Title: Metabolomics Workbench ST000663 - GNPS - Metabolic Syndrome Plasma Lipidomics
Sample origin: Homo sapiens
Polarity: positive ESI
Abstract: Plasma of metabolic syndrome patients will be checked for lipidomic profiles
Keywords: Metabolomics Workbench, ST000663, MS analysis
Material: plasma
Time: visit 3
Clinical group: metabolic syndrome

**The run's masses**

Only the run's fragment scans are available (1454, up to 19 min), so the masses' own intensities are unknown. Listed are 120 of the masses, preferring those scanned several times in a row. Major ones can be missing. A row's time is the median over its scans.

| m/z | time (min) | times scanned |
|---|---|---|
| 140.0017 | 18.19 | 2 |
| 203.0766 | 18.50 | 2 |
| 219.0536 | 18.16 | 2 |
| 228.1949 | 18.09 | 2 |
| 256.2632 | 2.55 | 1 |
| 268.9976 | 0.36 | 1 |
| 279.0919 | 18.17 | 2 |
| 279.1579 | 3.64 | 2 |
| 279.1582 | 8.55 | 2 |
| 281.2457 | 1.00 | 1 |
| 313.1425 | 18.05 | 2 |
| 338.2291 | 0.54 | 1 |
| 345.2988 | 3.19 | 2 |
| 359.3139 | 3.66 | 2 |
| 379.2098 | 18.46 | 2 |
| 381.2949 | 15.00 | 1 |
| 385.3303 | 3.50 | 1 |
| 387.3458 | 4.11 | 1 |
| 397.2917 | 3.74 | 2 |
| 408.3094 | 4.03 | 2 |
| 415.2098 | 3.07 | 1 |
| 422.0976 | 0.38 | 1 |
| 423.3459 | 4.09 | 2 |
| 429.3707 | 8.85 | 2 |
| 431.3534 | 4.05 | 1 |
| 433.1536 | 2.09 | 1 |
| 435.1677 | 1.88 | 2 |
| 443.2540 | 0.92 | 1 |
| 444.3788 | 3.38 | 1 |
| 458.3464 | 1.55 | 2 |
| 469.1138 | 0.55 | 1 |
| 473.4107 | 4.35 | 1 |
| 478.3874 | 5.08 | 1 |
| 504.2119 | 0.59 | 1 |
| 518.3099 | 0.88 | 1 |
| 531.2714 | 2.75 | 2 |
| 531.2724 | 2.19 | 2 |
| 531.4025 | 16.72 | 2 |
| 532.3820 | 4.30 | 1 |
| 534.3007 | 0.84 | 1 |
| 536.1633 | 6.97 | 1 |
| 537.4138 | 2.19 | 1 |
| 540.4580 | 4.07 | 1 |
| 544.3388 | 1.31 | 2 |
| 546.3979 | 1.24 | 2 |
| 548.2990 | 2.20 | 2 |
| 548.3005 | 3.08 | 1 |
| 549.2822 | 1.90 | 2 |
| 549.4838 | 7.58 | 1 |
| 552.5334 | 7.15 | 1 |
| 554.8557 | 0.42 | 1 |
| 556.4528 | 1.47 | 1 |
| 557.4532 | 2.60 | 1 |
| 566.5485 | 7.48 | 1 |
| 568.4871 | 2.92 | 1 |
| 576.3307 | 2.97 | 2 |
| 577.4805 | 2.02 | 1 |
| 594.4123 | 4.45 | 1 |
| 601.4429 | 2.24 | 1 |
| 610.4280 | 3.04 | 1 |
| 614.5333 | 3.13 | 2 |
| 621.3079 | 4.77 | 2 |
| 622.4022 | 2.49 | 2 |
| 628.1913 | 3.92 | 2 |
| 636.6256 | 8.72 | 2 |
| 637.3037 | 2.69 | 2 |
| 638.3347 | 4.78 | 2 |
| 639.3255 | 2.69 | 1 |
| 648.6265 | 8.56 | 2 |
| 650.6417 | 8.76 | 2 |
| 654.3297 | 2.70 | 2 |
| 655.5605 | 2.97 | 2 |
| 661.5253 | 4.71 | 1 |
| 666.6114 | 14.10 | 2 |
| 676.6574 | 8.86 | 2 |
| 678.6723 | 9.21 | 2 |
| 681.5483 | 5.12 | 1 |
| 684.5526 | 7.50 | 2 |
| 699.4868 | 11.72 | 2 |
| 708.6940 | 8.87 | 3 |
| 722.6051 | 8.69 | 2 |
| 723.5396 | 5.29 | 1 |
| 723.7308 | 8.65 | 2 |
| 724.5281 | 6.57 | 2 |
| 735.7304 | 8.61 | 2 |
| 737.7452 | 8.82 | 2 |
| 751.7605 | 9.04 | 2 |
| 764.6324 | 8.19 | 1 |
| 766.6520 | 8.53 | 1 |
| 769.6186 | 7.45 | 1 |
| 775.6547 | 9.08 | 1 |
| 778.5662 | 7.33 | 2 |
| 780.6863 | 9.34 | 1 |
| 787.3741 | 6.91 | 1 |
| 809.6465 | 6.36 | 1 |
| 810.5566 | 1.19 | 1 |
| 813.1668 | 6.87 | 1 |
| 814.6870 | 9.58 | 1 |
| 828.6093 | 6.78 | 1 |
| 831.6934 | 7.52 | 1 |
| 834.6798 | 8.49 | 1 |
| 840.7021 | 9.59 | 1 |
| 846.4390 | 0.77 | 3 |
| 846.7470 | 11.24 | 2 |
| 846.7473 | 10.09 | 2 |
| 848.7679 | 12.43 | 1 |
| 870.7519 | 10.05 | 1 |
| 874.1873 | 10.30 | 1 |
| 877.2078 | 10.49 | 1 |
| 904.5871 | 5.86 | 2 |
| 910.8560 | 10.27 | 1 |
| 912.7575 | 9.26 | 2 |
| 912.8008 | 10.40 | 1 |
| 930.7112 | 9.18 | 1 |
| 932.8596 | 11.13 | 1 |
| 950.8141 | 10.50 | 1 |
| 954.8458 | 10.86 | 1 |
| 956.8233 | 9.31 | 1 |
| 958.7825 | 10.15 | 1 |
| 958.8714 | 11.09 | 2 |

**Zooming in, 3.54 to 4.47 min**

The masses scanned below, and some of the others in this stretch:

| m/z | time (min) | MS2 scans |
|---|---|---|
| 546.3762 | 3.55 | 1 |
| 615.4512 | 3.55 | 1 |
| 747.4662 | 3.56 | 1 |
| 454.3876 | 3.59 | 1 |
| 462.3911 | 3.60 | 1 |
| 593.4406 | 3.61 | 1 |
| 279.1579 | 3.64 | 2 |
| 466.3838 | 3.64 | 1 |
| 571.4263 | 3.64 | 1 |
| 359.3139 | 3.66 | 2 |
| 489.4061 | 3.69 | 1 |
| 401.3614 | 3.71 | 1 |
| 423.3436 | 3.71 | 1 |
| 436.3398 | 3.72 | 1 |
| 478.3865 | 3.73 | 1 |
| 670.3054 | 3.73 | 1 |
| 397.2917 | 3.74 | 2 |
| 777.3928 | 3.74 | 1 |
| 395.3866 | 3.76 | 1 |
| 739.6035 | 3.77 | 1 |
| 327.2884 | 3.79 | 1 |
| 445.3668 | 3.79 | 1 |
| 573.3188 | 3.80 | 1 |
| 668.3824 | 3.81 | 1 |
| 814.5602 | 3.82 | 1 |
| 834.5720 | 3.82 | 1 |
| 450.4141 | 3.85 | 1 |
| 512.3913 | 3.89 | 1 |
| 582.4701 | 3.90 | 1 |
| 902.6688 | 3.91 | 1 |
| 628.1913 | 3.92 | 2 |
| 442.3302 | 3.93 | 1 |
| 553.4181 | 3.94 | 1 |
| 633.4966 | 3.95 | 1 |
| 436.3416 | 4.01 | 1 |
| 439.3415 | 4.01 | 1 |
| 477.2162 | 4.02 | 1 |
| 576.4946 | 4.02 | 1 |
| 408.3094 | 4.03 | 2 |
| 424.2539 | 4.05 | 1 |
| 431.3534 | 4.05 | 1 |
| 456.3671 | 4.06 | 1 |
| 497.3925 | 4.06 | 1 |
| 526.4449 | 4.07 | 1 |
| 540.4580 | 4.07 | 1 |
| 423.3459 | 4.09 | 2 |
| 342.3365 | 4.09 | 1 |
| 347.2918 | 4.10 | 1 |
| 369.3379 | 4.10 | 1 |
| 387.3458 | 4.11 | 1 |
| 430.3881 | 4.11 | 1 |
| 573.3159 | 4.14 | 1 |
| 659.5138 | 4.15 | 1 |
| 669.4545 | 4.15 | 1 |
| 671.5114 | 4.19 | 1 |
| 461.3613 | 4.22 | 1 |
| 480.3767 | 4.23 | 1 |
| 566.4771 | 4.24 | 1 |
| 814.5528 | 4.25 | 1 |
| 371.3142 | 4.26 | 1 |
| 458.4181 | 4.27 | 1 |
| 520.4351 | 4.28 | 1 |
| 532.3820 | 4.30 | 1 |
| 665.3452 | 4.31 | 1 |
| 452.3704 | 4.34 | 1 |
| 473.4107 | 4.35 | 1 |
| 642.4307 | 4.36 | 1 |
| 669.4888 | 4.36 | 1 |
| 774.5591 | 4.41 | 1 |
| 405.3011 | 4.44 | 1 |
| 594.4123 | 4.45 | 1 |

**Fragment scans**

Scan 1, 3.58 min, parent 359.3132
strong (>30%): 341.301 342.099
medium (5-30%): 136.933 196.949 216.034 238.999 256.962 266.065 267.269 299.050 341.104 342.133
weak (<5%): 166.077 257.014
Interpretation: The ion is C21H43O4+. A better scan would help confirm this. Much of the strong signal is not assigned to this ion.

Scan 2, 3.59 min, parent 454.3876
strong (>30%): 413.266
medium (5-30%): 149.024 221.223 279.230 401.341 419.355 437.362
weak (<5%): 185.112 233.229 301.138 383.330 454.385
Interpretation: Precursor loses NH3 to 437.362, H2O + NH3 to 419.355. No confident formula. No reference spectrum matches.

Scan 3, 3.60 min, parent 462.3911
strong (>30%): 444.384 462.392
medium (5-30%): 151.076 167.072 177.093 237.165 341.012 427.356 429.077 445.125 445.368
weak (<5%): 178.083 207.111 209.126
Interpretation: Ion formula probably C29H52NO3+. A better scan would help confirm this. Estimated probability 0.74.
Annotated peaks: m/z 462.392 C29H52NO3+ (precursor); m/z 445.368 C29H49O3+ loss of NH3; m/z 444.384 C29H50NO2+ loss of H2O; m/z 427.356 C29H47O2+ loss of H2O + NH3; m/z 237.165 C18H21+; m/z 151.076 C9H11O2+

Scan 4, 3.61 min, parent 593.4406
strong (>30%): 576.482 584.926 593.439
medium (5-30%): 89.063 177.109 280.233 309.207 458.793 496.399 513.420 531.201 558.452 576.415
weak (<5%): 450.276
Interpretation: Precursor loses NH3 to 576.415. No confident formula. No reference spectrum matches.

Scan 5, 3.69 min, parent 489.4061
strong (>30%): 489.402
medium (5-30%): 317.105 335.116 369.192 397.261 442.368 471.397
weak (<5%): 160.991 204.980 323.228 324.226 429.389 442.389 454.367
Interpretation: Precursor loses H2O to 471.397, C2H4O2 to 429.389. No confident formula. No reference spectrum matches.

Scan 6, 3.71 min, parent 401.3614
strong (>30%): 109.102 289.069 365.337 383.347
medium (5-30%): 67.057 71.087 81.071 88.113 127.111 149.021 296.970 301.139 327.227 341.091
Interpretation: Fragments with one fitting formula: 109.102 C8H13+, 88.113 C5H14N+, 81.071 C6H9+. No confident formula. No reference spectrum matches.

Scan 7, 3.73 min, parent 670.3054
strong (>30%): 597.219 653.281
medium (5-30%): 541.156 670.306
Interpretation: Precursor loses NH3 to 653.281. Tentative formulas, best first: C32H48NO14+, score 0.66. If right, neutral C32H44O14, [M+NH4]+. If C32H48NO14+: fragment formulas: 653.281 C32H45O14+, 597.219 C28H37O14+, 541.156 C24H29O14+. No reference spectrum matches.

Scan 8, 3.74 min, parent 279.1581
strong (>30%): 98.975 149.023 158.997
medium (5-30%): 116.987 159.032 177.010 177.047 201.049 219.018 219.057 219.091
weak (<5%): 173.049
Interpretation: Reads as calcium adduct ion (CaC10H27N2O4+). Estimated probability 0.73.

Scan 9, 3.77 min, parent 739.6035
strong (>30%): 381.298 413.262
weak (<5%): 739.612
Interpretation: Ion formula probably C42H84NaO8+. Estimated probability 0.81.

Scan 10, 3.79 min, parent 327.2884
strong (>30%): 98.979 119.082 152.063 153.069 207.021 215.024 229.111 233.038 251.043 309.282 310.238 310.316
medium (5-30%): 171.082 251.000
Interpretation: Ion formula probably C20H39O3+. The call may need more than this one scan.

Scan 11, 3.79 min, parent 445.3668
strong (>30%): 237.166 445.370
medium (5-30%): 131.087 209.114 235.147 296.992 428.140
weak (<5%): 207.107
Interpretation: Ion formula probably C29H49O3+. A better scan would help confirm this.

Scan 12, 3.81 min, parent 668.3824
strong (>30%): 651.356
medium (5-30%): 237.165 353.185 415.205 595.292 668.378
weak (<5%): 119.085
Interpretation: Precursor loses NH3 to 651.356. Tentative formulas, best first: C44H50N3O3+, score 0.21. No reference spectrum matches.

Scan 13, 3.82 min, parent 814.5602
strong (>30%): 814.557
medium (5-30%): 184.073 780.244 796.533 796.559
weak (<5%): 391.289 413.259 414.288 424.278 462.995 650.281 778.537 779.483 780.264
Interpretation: The ion is C44H81NO10P+. A better scan would help confirm this.

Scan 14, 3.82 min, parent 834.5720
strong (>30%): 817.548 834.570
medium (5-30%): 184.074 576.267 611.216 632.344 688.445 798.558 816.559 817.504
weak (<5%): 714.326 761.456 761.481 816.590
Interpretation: Precursor loses NH3 to 817.548, 2 H2O to 798.558. No confident formula. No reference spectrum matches.

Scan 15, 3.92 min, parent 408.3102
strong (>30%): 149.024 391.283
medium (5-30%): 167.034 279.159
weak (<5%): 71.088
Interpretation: Likely formula C24H38O4 ([M+NH4]+, ion C24H42NO4+). Estimated probability 0.96. Class: Benzene and substituted derivatives.
Annotated peaks: m/z 391.283 C24H39O4+ loss of NH3; m/z 279.159 C16H23O4+; m/z 167.034 C8H7O4+; m/z 149.024 C8H5O3+
Possible structures for C24H38O4 [M+NH4]+ (probability): Bis(2-ethylhexyl) terephthalate, CCCCC(CC)COC(=O)c1ccc(C(=O)OCC(CC)CCCC)cc1, p=43%; bis(2-ethylhexyl) benzene-1,3-dicarboxylate, CCCCC(CC)COC(=O)c1cccc(C(=O)OCC(CC)CCCC)c1, p=5%; not listed, p=52%

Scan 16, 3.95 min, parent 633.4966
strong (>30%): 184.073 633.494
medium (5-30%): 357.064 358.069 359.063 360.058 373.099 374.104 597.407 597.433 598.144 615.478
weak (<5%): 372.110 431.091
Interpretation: Lipid: SM 29:1;O2 (C34H69N2O6P, [M+H]+).
Annotated peaks: m/z 633.494 C34H70N2O6P+ (precursor); m/z 184.073 C5H15NO4P+

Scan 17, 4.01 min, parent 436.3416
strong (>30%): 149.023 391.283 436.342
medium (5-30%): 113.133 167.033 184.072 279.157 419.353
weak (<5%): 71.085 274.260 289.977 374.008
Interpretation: Likely formula C26H42O4 ([M+NH4]+, ion C26H46NO4+). Estimated probability 0.93.
Annotated peaks: m/z 436.342 C26H46NO4+ (precursor); m/z 391.283 C24H39O4+ loss of C2H7N; m/z 279.157 C16H23O4+; m/z 149.023 C8H5O3+; m/z 113.133 C8H17+

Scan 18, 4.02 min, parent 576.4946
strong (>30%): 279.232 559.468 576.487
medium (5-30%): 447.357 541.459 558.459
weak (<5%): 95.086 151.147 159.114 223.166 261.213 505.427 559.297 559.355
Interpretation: Precursor loses NH3 to 559.468, H2O + NH3 to 541.459. Fragments with one fitting formula: 95.086 C7H11+. Tentative formulas, best first: C34H67NNaO4+, score 0.25. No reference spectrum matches.

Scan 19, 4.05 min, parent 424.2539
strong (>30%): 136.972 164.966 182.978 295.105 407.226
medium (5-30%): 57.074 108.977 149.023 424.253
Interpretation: Likely formula C20H38O4S2 ([M+NH4]+, ion C20H42NO4S2+). Estimated probability 0.95.
Annotated peaks: m/z 424.253 C20H42NO4S2+ (precursor); m/z 295.105 C12H23O4S2+; m/z 182.978 C4H7O4S2+; m/z 136.972 C3H5O2S2+; m/z 108.977 C2H5OS2+
Possible structures for C20H38O4S2 [M+NH4]+ (probability): CCCCC(CC)COC(=O)CSSCC(=O)OCC(CC)CCCC, p=29%; CC(C)CCCCCOC(=O)CSSCC(=O)OCCCCCC(C)C, p=14%; octyl 2-[(2-octoxy-2-oxoethyl)disulfanyl]acetate, CCCCCCCCOC(=O)CSSCC(=O)OCCCCCCCC, p=7%; CCCCC(C)CCOC(=O)CSSCC(=O)OCCC(C)CCCC, p=4%; CC(C)CCC(C)COC(=O)CSSCC(=O)OCC(C)CCC(C)C, p=3%; not listed, p=43%

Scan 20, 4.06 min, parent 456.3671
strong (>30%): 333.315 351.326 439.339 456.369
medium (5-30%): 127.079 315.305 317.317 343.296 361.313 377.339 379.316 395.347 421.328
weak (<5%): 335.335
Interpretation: Likely formula C26H46O5 ([M+NH4]+, ion C26H50NO5+). Estimated probability 0.98.
Annotated peaks: m/z 456.369 C26H50NO5+ (precursor); m/z 439.339 C26H47O5+ loss of NH3; m/z 351.326 C23H43O2+; m/z 333.315 C23H41O+; m/z 315.305 C23H39+
Possible structures for C26H46O5 [M+NH4]+ (probability): CCCCCCCCCCCCCCCCCC=C1CC(CO)(COC(C)=O)OC1=O, p=46%; not listed, p=54%

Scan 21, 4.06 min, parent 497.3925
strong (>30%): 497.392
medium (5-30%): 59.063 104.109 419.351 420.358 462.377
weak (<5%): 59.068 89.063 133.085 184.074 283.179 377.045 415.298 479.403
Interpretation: The ion is C28H53N2O5+. This ion alone may not settle the call.

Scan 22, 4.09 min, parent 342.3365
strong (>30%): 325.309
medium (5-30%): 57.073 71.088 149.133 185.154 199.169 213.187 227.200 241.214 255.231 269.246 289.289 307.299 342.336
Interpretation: The ion is C21H44NO2+. Estimated probability 0.99.
Annotated peaks: m/z 342.336 C21H44NO2+ (precursor); m/z 325.309 C21H41O2+ loss of NH3; m/z 307.299 C21H39O+ loss of H2O + NH3; m/z 289.289 C21H37+ loss of 2 H2O + NH3; m/z 269.246 C17H33O2+ loss of C4H11N; m/z 255.231 C16H31O2+ loss of C5H13N; m/z 227.200 C14H27O2+; m/z 199.169 C12H23O2+; m/z 185.154 C11H21O2+; m/z 149.133 C11H17+
Possible structures for C21H40O2 [M+NH4]+ (probability): 10-[(1R,2S)-2-octylcyclopropyl]decanoic acid, CCCCCCCCC1CC1CCCCCCCCCC(=O)O, p=10%; not listed, p=90%

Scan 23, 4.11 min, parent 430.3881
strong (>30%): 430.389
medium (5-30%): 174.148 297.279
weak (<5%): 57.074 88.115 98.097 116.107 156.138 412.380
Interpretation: Likely formula C25H51NO4 ([M+H]+, ion C25H52NO4+). Estimated probability 0.98. Class: Fatty Acyls.
Annotated peaks: m/z 430.389 C25H52NO4+ (precursor); m/z 412.380 C25H50NO3+ loss of H2O; m/z 297.279 C19H37O2+; m/z 174.148 C9H20NO2+; m/z 156.138 C9H18NO+; m/z 116.107 C6H14NO+; m/z 98.097 C6H12N+
Possible structures for C25H51NO4 [M+H]+ (probability): CCCCCCCCCCCCCCCC(=O)OC(C)CN(CC(C)O)CC(C)O (in silico), p=17%; not listed, p=83%

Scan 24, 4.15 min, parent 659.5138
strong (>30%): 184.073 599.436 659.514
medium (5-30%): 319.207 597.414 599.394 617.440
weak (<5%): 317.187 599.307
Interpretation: [M+H]+ of SM 31:2;O2, C36H71N2O6P (rule-based lipid annotation). Only the total of carbons and double bonds is known.
Annotated peaks: m/z 659.514 C36H72N2O6P+ (precursor); m/z 319.207 C23H27O+; m/z 184.073 C5H15NO4P+

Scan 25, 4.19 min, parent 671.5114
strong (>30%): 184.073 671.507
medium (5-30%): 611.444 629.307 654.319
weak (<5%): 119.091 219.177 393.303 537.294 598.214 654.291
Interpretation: sphingomyelin; SM 32:3;O2; C37H71N2O6P; [M+H]+. Sum composition; the individual chains are not resolved.
Annotated peaks: m/z 671.507 C37H72N2O6P+ (precursor); m/z 611.444 C35H64O6P+ loss of C2H8N2; m/z 184.073 C5H15NO4P+

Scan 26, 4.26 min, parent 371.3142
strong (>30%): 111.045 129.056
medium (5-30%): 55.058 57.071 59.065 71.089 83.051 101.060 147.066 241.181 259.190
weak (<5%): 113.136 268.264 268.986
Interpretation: C22H42O4, seen as [M+H]+. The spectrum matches Di(2-ethylhexyl) adipate, CCCCC(CC)COC(=O)CCCCC(=O)OCC(CC)CCCC (MSI level 2).
Annotated peaks: m/z 259.190 C14H27O4+ from *OC(=O)CCCCC(=O)OCC(CC)CCCC; m/z 241.181 C14H25O3+ from *C(=O)CCCCC(=O)OCC(CC)CCCC; m/z 147.066 C6H11O4+; m/z 129.056 C6H9O3+; m/z 111.045 C6H7O2+; m/z 101.060 C5H9O2+

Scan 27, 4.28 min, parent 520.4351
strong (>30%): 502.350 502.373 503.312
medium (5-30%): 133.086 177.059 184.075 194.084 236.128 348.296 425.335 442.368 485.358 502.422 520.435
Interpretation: No confident formula. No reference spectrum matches.

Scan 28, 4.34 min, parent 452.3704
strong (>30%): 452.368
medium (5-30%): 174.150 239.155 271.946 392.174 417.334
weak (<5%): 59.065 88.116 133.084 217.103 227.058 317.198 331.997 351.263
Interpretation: The ion is C25H51NNaO4+. This ion alone may not settle the call.

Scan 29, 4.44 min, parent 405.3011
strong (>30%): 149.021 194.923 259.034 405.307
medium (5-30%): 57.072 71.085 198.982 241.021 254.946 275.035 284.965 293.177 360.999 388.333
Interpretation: Ion formula probably C25H41O4+. A better scan would help confirm this. Much of the strong signal is not assigned to this ion.

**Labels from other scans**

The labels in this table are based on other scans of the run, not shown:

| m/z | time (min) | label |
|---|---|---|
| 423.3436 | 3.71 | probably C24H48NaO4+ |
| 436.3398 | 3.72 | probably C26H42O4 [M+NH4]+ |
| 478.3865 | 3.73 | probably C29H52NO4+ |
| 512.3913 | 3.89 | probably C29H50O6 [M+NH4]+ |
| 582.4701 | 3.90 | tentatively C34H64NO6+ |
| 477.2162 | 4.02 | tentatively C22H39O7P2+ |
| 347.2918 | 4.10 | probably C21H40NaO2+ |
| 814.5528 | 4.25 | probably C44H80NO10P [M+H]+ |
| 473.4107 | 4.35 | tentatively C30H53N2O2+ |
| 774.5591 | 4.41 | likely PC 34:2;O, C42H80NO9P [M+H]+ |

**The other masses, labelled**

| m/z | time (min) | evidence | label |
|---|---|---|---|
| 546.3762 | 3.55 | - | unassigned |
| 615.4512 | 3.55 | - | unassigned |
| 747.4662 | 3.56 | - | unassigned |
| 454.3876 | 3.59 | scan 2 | unassigned |
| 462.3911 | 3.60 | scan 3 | tentatively C29H52NO3+ |
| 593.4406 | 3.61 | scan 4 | unassigned |
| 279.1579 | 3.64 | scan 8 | probably a calcium adduct ion |
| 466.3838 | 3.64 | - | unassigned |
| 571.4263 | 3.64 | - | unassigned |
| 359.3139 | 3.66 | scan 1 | probably C21H43O4+ (the spectrum may be mixed) |
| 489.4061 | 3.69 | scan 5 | unassigned |
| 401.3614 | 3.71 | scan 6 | unassigned |
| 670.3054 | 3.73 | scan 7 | unassigned |
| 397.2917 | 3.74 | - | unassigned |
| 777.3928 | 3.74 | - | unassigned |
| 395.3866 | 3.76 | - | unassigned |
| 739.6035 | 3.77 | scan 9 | tentatively C42H84NaO8+ |
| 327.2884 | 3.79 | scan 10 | tentatively C20H39O3+ |
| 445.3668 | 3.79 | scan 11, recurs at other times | tentatively C29H49O3+ (perhaps background, or a peak's tail) |
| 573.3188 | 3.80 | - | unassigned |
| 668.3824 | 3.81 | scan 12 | unassigned |
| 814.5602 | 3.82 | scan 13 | probably C44H81NO10P+ |
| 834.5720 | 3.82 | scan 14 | unassigned |
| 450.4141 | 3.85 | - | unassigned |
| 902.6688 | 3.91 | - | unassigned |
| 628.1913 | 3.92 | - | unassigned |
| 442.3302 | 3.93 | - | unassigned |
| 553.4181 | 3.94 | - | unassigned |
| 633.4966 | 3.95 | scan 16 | SM 29:1;O2, C34H69N2O6P [M+H]+ |
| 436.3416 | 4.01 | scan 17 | probably C26H42O4 [M+NH4]+ |
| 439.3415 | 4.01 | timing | probably [M+H]+ of the molecule that gives 456.3671 (C26H46O5) |
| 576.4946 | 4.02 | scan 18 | unassigned |
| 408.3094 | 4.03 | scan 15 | probably C24H38O4 [M+NH4]+ |
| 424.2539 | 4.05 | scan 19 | probably C20H38O4S2 [M+NH4]+ |
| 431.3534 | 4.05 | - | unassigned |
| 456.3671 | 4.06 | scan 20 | probably C26H46O5 [M+NH4]+ |
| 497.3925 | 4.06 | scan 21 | probably C28H53N2O5+ |
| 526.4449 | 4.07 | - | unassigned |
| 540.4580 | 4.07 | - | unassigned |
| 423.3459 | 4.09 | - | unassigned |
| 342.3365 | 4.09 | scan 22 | C21H44NO2+ |
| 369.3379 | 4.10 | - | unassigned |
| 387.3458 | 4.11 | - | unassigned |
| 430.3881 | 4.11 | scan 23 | probably C25H51NO4 [M+H]+ |
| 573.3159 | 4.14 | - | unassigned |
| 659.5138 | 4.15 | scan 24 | SM 31:2;O2, C36H71N2O6P [M+H]+ |
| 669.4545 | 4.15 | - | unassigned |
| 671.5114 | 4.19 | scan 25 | SM 32:3;O2, C37H71N2O6P [M+H]+ |
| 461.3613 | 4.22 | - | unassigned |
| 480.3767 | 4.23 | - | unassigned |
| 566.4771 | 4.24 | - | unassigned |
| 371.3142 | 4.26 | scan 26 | putatively Di(2-ethylhexyl) adipate, C22H42O4 [M+H]+, usually a lab contaminant |
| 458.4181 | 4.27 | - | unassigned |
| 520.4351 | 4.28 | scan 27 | unassigned |
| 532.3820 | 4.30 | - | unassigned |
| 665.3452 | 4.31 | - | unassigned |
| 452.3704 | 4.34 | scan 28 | probably C25H51NNaO4+ |
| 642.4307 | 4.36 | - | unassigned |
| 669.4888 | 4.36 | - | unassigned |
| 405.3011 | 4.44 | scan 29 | tentatively C25H41O4+ (the spectrum may be mixed) |
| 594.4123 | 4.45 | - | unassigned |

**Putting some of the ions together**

- At 4.06 min, 2 masses probably come from one molecule, C26H46O5: 456.3671 [M+NH4]+ and 439.3415 [M+H]+.